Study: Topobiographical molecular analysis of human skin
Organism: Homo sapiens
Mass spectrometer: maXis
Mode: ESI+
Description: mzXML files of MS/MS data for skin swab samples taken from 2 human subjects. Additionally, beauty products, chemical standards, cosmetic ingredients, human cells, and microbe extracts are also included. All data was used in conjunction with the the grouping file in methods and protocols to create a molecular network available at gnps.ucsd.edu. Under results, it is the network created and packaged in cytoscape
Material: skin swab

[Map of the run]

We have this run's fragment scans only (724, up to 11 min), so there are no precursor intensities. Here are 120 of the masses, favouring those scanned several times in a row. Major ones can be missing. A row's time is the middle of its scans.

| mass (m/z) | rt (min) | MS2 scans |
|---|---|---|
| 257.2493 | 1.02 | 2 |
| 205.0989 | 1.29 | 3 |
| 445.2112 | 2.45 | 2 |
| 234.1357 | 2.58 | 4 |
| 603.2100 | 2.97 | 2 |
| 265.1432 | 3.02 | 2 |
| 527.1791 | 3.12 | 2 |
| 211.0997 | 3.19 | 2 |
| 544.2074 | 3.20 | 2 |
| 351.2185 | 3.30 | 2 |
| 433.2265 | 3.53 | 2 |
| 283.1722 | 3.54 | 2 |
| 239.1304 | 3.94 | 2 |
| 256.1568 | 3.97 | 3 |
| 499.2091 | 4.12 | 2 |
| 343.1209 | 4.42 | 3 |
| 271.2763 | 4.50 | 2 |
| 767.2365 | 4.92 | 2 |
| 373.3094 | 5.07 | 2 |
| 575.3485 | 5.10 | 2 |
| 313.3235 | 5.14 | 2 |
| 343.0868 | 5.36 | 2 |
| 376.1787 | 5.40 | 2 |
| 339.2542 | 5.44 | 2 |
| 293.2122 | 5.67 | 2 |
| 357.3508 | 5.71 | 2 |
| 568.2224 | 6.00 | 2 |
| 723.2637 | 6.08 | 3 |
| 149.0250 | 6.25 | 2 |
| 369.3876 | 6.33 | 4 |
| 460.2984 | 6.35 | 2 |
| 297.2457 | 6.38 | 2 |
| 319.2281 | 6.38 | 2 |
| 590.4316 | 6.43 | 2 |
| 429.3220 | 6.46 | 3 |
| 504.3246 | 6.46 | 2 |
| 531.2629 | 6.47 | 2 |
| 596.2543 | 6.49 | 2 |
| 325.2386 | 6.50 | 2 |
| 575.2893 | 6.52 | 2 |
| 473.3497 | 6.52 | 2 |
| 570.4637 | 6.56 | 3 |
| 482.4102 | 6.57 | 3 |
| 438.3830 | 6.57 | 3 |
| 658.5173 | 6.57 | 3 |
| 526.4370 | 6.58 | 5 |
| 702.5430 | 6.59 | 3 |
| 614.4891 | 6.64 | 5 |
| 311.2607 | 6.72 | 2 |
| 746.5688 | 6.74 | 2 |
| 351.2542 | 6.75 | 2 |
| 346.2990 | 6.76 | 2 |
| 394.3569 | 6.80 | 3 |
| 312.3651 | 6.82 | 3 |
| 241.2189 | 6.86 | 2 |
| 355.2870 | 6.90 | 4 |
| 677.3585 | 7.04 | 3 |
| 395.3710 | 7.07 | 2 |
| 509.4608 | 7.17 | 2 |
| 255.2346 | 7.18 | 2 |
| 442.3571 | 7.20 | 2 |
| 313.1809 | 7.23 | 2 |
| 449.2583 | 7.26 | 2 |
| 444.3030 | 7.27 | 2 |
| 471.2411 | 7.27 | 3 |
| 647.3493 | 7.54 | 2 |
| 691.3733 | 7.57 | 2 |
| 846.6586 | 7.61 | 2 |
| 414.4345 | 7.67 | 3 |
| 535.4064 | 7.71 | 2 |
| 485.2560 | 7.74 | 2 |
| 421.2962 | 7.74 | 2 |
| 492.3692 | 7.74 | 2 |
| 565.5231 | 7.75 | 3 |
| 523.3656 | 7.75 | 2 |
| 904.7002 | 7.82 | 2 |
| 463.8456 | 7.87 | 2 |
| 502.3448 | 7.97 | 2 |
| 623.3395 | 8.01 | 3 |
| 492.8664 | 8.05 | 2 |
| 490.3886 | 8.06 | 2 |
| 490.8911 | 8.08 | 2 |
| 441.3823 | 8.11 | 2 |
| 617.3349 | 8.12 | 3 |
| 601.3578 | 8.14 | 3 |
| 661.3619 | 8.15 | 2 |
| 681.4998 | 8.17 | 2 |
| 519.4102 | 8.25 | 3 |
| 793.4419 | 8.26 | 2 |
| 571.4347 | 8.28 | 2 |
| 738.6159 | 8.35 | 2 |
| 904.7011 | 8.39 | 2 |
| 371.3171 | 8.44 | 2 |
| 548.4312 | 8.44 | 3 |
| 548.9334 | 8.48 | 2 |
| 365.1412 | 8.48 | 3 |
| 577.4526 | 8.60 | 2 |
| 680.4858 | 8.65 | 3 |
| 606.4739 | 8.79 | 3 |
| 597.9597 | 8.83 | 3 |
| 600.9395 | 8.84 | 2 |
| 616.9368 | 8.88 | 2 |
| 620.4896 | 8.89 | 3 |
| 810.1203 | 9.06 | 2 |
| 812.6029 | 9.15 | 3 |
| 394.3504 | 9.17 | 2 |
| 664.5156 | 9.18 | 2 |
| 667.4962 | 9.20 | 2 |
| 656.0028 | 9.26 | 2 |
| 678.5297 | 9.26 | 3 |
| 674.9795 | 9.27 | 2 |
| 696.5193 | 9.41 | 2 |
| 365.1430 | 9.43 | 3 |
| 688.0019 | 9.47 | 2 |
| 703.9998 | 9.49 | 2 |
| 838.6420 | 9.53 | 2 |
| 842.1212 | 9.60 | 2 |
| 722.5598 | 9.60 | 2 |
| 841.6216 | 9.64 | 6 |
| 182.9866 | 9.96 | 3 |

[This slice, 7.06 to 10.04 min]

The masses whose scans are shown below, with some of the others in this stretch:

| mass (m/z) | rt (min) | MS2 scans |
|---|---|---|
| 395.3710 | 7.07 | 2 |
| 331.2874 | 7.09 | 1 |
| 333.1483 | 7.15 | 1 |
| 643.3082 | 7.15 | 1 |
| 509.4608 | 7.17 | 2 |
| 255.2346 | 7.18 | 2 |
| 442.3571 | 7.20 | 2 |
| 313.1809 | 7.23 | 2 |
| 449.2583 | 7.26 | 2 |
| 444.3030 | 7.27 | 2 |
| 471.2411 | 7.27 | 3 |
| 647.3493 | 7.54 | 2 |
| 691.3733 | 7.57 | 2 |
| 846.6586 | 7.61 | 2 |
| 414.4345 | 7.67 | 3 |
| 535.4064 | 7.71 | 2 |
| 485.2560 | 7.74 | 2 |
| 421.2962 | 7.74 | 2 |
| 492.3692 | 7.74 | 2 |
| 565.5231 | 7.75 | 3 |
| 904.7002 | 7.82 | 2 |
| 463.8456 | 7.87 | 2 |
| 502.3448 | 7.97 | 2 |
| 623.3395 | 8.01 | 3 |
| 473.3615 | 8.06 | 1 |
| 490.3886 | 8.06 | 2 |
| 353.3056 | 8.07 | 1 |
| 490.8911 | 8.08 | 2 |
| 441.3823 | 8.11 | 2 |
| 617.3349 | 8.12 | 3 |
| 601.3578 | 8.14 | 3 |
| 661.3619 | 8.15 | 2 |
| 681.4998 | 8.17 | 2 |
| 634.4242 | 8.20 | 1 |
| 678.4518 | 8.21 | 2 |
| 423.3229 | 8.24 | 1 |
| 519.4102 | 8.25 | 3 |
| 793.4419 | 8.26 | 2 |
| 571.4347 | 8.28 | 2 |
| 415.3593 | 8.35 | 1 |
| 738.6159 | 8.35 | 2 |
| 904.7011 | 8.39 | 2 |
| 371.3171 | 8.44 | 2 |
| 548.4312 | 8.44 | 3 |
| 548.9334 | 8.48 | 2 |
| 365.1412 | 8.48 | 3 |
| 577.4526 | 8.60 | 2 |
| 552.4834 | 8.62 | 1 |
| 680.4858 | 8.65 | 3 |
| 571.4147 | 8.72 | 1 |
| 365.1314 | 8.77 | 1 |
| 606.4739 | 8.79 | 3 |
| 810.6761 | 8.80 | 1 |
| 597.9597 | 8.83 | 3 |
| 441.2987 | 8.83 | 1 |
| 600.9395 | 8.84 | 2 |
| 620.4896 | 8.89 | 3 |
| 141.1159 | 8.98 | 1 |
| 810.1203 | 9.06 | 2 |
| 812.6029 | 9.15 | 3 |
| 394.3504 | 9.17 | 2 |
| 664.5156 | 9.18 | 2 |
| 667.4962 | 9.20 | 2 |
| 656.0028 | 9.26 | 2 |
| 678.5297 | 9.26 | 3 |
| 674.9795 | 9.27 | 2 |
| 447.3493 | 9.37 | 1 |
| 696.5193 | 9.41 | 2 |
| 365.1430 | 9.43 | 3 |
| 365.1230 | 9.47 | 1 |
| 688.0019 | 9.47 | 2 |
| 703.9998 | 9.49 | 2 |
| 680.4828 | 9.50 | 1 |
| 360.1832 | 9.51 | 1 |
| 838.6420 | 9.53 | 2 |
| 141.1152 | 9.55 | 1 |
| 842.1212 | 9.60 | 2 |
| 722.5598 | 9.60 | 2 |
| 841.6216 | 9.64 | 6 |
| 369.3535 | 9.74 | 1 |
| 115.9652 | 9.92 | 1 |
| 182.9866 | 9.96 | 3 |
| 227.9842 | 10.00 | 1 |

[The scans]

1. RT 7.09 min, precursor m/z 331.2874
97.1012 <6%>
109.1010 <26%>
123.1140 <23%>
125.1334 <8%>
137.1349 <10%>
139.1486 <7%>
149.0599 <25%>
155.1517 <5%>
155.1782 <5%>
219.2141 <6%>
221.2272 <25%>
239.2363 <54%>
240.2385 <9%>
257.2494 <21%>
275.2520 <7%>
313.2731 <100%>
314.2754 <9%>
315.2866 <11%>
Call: Likely formula C19H38O4 ([M+H]+, ion C19H39O4+). Estimated probability 0.77.
Assigned peaks:
313.2731: C19H37O3+ loss of H2O
239.2363: C16H31O+ loss of C3H8O3
221.2272: C16H29+
155.1782: C11H23+ loss of C8H16O4
139.1486: C10H19+ loss of C9H20O4
125.1334: C9H17+
109.1010: C8H13+
97.1012: C7H13+

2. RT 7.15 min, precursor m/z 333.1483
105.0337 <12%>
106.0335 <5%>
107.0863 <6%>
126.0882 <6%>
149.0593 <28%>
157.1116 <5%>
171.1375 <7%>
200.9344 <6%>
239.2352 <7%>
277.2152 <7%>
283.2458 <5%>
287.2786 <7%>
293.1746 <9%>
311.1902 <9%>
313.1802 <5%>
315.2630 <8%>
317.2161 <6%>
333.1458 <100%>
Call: The ion is C20H22NaO3+. This ion alone may not settle the call.

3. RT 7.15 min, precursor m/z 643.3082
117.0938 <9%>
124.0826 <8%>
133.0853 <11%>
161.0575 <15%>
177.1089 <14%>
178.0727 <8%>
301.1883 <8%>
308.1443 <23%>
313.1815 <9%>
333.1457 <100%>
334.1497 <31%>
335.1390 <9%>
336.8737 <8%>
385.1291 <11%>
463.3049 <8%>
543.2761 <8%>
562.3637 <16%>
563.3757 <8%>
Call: Tentatively Avobenzone, COc1ccc(C(=O)CC(=O)c2ccc(C(C)(C)C)cc2)cc1 or a related isomer (C20H22O3, [2M+Na]+). This ion alone may not settle the call. Estimated probability 0.63.
Assigned peaks:
543.2761: C34H39O6+ loss of C6H5Na
313.1815: C20H25O3+

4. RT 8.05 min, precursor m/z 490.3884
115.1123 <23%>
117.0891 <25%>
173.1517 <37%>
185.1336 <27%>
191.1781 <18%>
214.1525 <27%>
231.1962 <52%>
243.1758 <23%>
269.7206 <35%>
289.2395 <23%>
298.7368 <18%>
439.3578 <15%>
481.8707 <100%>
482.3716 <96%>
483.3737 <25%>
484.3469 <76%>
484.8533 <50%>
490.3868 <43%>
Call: Best ion formula, uncertain: C30H52NO4+. This scan alone may not settle the call. Some main peaks are unassigned, so the spectrum may be mixed.

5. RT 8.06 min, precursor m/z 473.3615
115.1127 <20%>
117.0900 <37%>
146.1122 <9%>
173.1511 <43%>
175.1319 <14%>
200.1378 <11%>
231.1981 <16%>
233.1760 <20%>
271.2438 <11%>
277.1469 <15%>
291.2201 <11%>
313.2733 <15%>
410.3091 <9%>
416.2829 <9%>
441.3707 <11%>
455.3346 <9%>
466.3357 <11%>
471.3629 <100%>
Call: Best ion formula, uncertain: C30H49O4+.

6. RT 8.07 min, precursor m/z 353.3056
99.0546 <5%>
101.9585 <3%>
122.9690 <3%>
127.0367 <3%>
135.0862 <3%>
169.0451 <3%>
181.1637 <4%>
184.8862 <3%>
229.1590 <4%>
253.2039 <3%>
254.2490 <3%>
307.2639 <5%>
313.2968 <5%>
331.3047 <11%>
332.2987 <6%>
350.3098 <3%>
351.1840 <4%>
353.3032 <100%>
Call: Best ion formula, uncertain: C20H42NaO3+. This ion alone may not settle the call.

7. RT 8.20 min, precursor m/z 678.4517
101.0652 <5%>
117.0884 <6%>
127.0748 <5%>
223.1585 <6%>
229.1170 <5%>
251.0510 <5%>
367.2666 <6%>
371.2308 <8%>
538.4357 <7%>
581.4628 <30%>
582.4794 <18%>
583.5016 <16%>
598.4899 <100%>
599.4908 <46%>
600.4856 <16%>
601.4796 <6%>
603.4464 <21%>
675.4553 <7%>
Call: Best ion formula, uncertain: C31H68NO12S+. This ion alone may not settle the call.

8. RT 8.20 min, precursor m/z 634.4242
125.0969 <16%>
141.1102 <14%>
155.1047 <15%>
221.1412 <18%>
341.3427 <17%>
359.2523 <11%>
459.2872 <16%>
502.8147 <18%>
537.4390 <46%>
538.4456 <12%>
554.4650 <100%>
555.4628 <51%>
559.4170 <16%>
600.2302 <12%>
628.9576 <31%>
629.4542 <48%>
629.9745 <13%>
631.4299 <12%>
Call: Best ion formula, uncertain: C29H64NO11S+. This scan alone may not settle the call.

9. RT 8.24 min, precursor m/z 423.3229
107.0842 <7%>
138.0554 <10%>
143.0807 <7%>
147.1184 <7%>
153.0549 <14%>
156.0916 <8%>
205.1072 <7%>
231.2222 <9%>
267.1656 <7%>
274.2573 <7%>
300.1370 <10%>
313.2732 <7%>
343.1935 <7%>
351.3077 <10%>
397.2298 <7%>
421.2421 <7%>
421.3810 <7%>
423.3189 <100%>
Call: Best ion formula, uncertain: C27H44NaO2+. This ion alone may not settle the call.

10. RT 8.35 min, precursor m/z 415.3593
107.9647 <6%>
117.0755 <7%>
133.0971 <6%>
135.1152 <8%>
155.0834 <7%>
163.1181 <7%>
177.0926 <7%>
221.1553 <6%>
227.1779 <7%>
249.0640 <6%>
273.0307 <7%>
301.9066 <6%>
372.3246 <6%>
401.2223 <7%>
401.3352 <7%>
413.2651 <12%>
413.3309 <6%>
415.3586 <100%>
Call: Best ion formula, uncertain: C28H47O2+. This scan alone may not settle the call.

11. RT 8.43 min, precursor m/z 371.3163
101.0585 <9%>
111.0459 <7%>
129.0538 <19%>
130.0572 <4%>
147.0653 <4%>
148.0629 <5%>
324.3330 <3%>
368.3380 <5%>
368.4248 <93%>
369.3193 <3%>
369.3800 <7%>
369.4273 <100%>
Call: The ion is C22H43O4+. Some main peaks are unassigned, so the spectrum may be mixed.

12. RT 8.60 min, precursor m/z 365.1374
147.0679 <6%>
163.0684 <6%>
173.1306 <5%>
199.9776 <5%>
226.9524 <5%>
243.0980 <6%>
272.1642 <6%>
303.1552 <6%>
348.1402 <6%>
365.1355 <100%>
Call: The ion is C20H22NaO5+. This ion alone may not settle the call.

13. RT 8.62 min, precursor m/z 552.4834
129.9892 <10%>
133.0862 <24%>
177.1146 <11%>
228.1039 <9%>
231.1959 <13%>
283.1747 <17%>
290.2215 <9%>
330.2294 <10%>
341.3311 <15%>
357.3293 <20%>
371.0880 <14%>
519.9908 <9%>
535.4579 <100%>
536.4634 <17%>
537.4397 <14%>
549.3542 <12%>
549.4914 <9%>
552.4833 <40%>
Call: Likely formula C30H62O7 ([M+NH4]+, ion C30H66NO7+). Estimated probability 0.89. Class: Organooxygen compounds. This scan alone may not settle the call.
Assigned peaks:
552.4833: precursor
535.4579: C30H63O7+ loss of NH3
283.1747: C12H27O7+
231.1959: C13H27O3+
228.1039: C7H18NO7+
Candidates for C30H62O7 [M+NH4]+, with the chance of each:
CCCCCCCCCCCCCCCCCCOCCOCCOCCOCCOCCOCCO: 0.39
something else: 0.61

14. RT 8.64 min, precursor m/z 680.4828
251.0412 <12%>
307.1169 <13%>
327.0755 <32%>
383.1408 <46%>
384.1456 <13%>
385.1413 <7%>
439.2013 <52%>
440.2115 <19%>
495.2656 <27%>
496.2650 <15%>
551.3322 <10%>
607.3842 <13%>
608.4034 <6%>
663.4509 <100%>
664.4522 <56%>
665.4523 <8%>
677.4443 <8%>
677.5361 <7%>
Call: Best ion formula, uncertain: C42H67NO4P+. Estimated probability 0.84.
Assigned peaks:
664.4522: C41H63NO4P+ loss of CH4
663.4509: C42H64O4P+ loss of NH3
607.3842: C38H56O4P+ loss of C4H11N
495.2656: C30H40O4P+ loss of C12H27N
439.2013: C26H32O4P+
383.1408: C22H24O4P+

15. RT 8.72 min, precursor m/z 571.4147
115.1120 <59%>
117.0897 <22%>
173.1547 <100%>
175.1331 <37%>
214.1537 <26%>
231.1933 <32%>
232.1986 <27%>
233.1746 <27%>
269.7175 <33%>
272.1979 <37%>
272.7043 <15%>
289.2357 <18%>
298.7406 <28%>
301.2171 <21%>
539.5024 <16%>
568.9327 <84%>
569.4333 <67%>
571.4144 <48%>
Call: Best ion formula, uncertain: C32H59O8+. This scan alone may not settle the call. Estimated probability 0.71.
Assigned peaks:
571.4144: precursor
301.2171: C20H29O2+
289.2357: C16H33O4+
233.1746: C12H25O4+
231.1933: C13H27O3+
175.1331: C9H19O3+
173.1547: C10H21O2+
117.0897: C6H13O2+
115.1120: C7H15O+

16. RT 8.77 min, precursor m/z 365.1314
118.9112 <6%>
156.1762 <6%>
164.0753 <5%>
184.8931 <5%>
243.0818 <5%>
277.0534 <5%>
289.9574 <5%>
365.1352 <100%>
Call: Best ion formula, uncertain: C20H22NaO5+. This scan alone may not settle the call.

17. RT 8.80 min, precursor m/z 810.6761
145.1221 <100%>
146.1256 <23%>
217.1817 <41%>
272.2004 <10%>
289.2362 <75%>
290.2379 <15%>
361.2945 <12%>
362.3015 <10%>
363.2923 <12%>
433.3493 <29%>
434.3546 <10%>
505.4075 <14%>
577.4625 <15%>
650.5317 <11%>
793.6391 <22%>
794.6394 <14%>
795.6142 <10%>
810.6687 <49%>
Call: Best ion formula, uncertain: C44H92NO11+. Estimated probability 0.58.
Assigned peaks:
810.6687: precursor
793.6391: C44H89O11+ loss of NH3
577.4625: C32H65O8+
505.4075: C28H57O7+
433.3493: C24H49O6+
362.3015: C23H40NO2+
361.2945: C20H41O5+
289.2362: C16H33O4+
272.2004: C18H26NO+
145.1221: C8H17O2+

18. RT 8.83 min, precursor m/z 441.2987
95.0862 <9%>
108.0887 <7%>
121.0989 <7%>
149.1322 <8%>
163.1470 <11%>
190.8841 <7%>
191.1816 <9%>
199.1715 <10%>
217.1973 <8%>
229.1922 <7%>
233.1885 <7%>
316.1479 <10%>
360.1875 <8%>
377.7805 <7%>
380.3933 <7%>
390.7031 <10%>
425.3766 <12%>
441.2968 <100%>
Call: The ion is C26H42NaO4+. This ion alone may not settle the call.

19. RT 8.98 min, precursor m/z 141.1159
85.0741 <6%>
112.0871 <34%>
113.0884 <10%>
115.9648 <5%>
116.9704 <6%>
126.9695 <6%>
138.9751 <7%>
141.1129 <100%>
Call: Likely formula C6H12N4 ([M+H]+, ion C6H13N4+). Estimated probability 0.86.
Assigned peaks:
141.1129: precursor
112.0871: C5H10N3+ loss of CH3N
85.0741: C4H9N2+ loss of C2H4N2
Candidates for C6H12N4 [M+H]+, with the chance of each:
Methenamine, C1N2CN3CN1CN(C2)C3: 0.10
something else: 0.90

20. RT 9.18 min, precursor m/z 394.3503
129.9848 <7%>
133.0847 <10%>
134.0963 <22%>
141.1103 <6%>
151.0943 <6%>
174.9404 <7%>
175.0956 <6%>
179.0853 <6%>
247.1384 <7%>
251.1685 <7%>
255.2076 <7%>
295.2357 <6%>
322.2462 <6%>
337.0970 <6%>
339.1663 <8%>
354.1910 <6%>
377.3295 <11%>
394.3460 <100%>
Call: The ion is C28H44N+. This scan alone may not settle the call.

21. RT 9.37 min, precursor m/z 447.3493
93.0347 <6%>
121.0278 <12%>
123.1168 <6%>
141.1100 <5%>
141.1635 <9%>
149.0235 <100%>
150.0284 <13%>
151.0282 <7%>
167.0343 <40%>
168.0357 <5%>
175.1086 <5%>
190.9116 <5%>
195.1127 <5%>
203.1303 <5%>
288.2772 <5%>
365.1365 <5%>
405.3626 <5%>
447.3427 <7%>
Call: Best ion formula, uncertain: C28H47O4+. This scan alone may not settle the call. Estimated probability 0.85.
Assigned peaks:
447.3427: precursor
167.0343: C8H7O4+
149.0235: C8H5O3+
141.1635: C10H21+
123.1168: C9H15+
121.0278: C7H5O2+
93.0347: C6H5O+
Candidates for C28H46O4 [M+H]+, with the chance of each:
bis(2-propylheptyl) benzene-1,2-dicarboxylate, CCCCCC(CCC)COC(=O)c1ccccc1C(=O)OCC(CCC)CCCCC: 0.05
Didecyl phthalate, CCCCCCCCCCOC(=O)c1ccccc1C(=O)OCCCCCCCCCC: 0.03
bis(8-methylnonan-2-yl) benzene-1,2-dicarboxylate, CC(C)CCCCCC(C)OC(=O)c1ccccc1C(=O)OC(C)CCCCCC(C)C: 0.03
something else: 0.89

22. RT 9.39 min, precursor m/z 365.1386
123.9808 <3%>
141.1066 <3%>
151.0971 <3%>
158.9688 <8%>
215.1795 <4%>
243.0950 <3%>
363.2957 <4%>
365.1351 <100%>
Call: Best ion formula, uncertain: C20H22NaO5+. This scan alone may not settle the call.

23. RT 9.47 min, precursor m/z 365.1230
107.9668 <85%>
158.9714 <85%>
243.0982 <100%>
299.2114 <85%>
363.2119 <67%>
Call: Best ion formula, uncertain: C16H22NaO8+. This ion alone may not settle the call.

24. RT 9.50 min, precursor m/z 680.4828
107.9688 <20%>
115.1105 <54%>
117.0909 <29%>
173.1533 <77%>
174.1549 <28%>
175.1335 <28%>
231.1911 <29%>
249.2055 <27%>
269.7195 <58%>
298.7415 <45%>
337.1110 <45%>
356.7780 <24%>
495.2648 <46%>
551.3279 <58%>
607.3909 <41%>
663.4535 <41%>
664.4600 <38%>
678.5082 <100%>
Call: Best ion formula, uncertain: C42H67NO4P+. This scan alone may not settle the call.

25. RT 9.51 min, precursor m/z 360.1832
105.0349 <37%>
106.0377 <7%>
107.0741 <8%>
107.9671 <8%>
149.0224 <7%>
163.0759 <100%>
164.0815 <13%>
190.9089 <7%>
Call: Likely Di(propylene glycol) dibenzoate, CC(COCC(C)OC(=O)c1ccccc1)OC(=O)c1ccccc1 or a close isomer (C20H22O5, [M+NH4]+). Estimated probability 0.82. Class: Benzene and substituted derivatives.
Assigned peaks:
163.0759: C10H11O2+ loss of C10H15NO3
149.0224: C8H5O3+
Candidates for C20H22O5 [M+NH4]+, with the chance of each:
Di(propylene glycol) dibenzoate, CC(COCC(C)OC(=O)c1ccccc1)OC(=O)c1ccccc1: 0.34
2-(2-benzoyloxypropoxy)propyl benzoate, CC(COC(=O)c1ccccc1)OCC(C)OC(=O)c1ccccc1: 0.14
2-(1-benzoyloxypropan-2-yloxy)propyl benzoate, CC(COC(=O)c1ccccc1)OC(C)COC(=O)c1ccccc1: 0.06
3-(3-benzoyloxypropoxy)propyl benzoate, O=C(OCCCOCCCOC(=O)c1ccccc1)c1ccccc1: 0.04
something else: 0.42

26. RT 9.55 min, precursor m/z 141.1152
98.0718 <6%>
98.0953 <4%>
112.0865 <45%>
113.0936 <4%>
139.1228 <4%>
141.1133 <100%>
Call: [M+H]+ of C6H12N4; best candidate, uncertain: Methenamine, C1N2CN3CN1CN(C2)C3. Estimated probability 0.61.
Assigned peaks:
141.1133: precursor
112.0865: C5H10N3+ loss of CH3N
98.0718: C4H8N3+ loss of C2H5N
Candidates for C6H12N4 [M+H]+, with the chance of each:
Methenamine, C1N2CN3CN1CN(C2)C3: 0.61
1,3,5-triazatricyclo[3.3.1.03,7]nonan-7-amine, NC12CN3CN(CN1C3)C2: 0.07
1,3,5,7-tetrazatricyclo[5.1.1.13,5]decane, C1N2CN1CN1CN(C1)C2: 0.04
something else: 0.28

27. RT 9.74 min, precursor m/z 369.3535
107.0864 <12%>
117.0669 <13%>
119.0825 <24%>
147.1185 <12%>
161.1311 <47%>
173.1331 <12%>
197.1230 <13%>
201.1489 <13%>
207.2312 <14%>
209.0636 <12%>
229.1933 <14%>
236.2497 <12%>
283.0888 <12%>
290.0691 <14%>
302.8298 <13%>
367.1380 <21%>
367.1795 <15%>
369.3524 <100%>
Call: Best ion formula, uncertain: C27H45+. This scan alone may not settle the call.

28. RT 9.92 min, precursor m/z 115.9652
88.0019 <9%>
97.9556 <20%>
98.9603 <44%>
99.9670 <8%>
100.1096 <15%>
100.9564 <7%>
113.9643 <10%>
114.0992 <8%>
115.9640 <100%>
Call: Likely inorganic or metal-containing ion. Estimated probability 0.80.

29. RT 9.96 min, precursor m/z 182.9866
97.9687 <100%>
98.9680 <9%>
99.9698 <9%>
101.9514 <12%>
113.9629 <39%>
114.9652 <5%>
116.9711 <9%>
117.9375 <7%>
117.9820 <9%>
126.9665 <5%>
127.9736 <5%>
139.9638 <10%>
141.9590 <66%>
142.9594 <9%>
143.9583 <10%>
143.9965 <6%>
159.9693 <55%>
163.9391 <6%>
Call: Likely inorganic or metal-containing ion. Estimated probability 0.80.

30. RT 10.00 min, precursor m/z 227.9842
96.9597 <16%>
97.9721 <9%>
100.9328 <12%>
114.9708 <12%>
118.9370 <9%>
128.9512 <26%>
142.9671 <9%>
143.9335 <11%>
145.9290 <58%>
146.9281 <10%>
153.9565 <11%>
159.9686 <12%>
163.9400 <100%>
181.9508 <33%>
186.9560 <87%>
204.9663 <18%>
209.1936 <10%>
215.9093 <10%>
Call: Likely inorganic or metal-containing ion. Estimated probability 0.80.

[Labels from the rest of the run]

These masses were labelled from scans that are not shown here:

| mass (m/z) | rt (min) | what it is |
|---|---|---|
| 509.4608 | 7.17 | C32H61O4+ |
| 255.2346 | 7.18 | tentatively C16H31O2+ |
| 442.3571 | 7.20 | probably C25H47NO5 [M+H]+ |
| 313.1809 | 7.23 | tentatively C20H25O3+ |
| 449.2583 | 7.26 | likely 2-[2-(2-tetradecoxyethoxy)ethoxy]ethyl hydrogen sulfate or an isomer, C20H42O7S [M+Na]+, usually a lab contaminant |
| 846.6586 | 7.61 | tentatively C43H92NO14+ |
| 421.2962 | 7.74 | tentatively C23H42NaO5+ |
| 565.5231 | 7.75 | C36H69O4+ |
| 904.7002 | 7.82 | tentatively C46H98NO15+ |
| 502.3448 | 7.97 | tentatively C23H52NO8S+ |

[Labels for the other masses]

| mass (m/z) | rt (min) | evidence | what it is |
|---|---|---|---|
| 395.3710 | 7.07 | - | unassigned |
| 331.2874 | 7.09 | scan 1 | probably C19H38O4 [M+H]+ |
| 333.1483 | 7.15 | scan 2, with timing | probably [M+Na]+ of the molecule that gives 643.3082 (tentatively Avobenzone or an isomer) |
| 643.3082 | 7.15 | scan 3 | tentatively Avobenzone or an isomer, C20H22O3 [2M+Na]+ |
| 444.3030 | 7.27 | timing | probably [M+NH4]+ of the molecule that gives 449.2583 (C20H42O7S), usually a lab contaminant |
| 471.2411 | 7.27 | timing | probably [M+2Na-H]+ of the molecule that gives 449.2583 (C20H42O7S), usually a lab contaminant |
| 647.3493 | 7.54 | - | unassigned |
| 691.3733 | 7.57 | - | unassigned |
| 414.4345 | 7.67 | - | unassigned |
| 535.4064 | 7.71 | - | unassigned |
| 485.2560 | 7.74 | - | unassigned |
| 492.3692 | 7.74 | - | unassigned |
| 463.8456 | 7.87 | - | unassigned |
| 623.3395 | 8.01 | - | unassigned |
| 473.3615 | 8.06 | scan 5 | tentatively C30H49O4+ |
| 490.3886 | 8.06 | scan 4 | tentatively C30H52NO4+ (the spectrum may be mixed) |
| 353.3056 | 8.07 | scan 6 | tentatively C20H42NaO3+ |
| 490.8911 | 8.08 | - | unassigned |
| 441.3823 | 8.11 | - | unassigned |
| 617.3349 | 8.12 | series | likely a PEG-type polymer or detergent, in a series 44.026 Da apart in neutral mass |
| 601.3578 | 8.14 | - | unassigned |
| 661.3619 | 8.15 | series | likely a PEG-type polymer or detergent, in a series 44.026 Da apart in neutral mass |
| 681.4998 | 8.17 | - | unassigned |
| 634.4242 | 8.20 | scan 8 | tentatively C29H64NO11S+ |
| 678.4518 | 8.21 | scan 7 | tentatively C31H68NO12S+ |
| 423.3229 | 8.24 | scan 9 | tentatively C27H44NaO2+ |
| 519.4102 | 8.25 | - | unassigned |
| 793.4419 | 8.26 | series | likely a PEG-type polymer or detergent, in a series 44.026 Da apart in neutral mass |
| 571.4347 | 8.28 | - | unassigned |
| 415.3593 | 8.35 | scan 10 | tentatively C28H47O2+ |
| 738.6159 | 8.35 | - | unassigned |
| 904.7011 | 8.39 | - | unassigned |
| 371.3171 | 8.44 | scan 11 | probably C22H43O4+ (the spectrum may be mixed) |
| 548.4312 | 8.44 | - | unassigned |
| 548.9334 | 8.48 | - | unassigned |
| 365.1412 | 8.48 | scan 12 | probably C20H22NaO5+ |
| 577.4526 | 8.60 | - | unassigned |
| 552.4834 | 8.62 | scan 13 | probably C30H62O7 [M+NH4]+ |
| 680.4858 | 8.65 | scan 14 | tentatively C42H67NO4P+ |
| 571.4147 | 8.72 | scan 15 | tentatively C32H59O8+ |
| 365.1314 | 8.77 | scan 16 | tentatively C20H22NaO5+ |
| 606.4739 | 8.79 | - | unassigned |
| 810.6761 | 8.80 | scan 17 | tentatively C44H92NO11+ |
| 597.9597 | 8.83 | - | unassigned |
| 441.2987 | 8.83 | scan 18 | probably C26H42NaO4+ |
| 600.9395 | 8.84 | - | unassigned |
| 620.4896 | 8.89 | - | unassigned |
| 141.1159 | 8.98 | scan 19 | probably C6H12N4 [M+H]+ |
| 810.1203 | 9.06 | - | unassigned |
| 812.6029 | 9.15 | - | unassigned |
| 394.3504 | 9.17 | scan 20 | probably C28H44N+ |
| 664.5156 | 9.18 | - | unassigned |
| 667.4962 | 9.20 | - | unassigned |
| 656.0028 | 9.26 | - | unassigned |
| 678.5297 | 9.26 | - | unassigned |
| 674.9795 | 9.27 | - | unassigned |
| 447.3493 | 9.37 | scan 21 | tentatively C28H47O4+ |
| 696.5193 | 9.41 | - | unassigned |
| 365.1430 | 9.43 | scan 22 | tentatively C20H22NaO5+ |
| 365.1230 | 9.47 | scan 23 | tentatively C16H22NaO8+ |
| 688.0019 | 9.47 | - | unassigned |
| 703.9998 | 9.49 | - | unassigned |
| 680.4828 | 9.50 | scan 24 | tentatively C42H67NO4P+ |
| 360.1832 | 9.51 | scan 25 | likely Di(propylene glycol) dibenzoate or an isomer, C20H22O5 [M+NH4]+, usually a lab contaminant |
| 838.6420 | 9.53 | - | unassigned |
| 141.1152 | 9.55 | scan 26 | tentatively Methenamine, C6H12N4 [M+H]+, usually a lab contaminant |
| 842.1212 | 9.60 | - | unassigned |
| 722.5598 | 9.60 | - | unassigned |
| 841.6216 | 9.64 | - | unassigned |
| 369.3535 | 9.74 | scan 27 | tentatively C27H45+ |
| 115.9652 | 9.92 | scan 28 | probably an inorganic or metal-containing ion |
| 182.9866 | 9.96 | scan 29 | probably an inorganic or metal-containing ion |
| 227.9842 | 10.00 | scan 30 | probably an inorganic or metal-containing ion |

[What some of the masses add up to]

- At 7.15 min, 2 masses probably come from one molecule, tentatively Avobenzone or an isomer (C20H22O3): 643.3082 [2M+Na]+ and 333.1483 [M+Na]+.
- At 7.26 min, 3 masses probably come from one molecule, likely 2-[2-(2-tetradecoxyethoxy)ethoxy]ethyl hydrogen sulfate or an isomer (C20H42O7S), usually a lab contaminant: 449.2583 [M+Na]+, 444.3030 [M+NH4]+ and 471.2411 [M+2Na-H]+.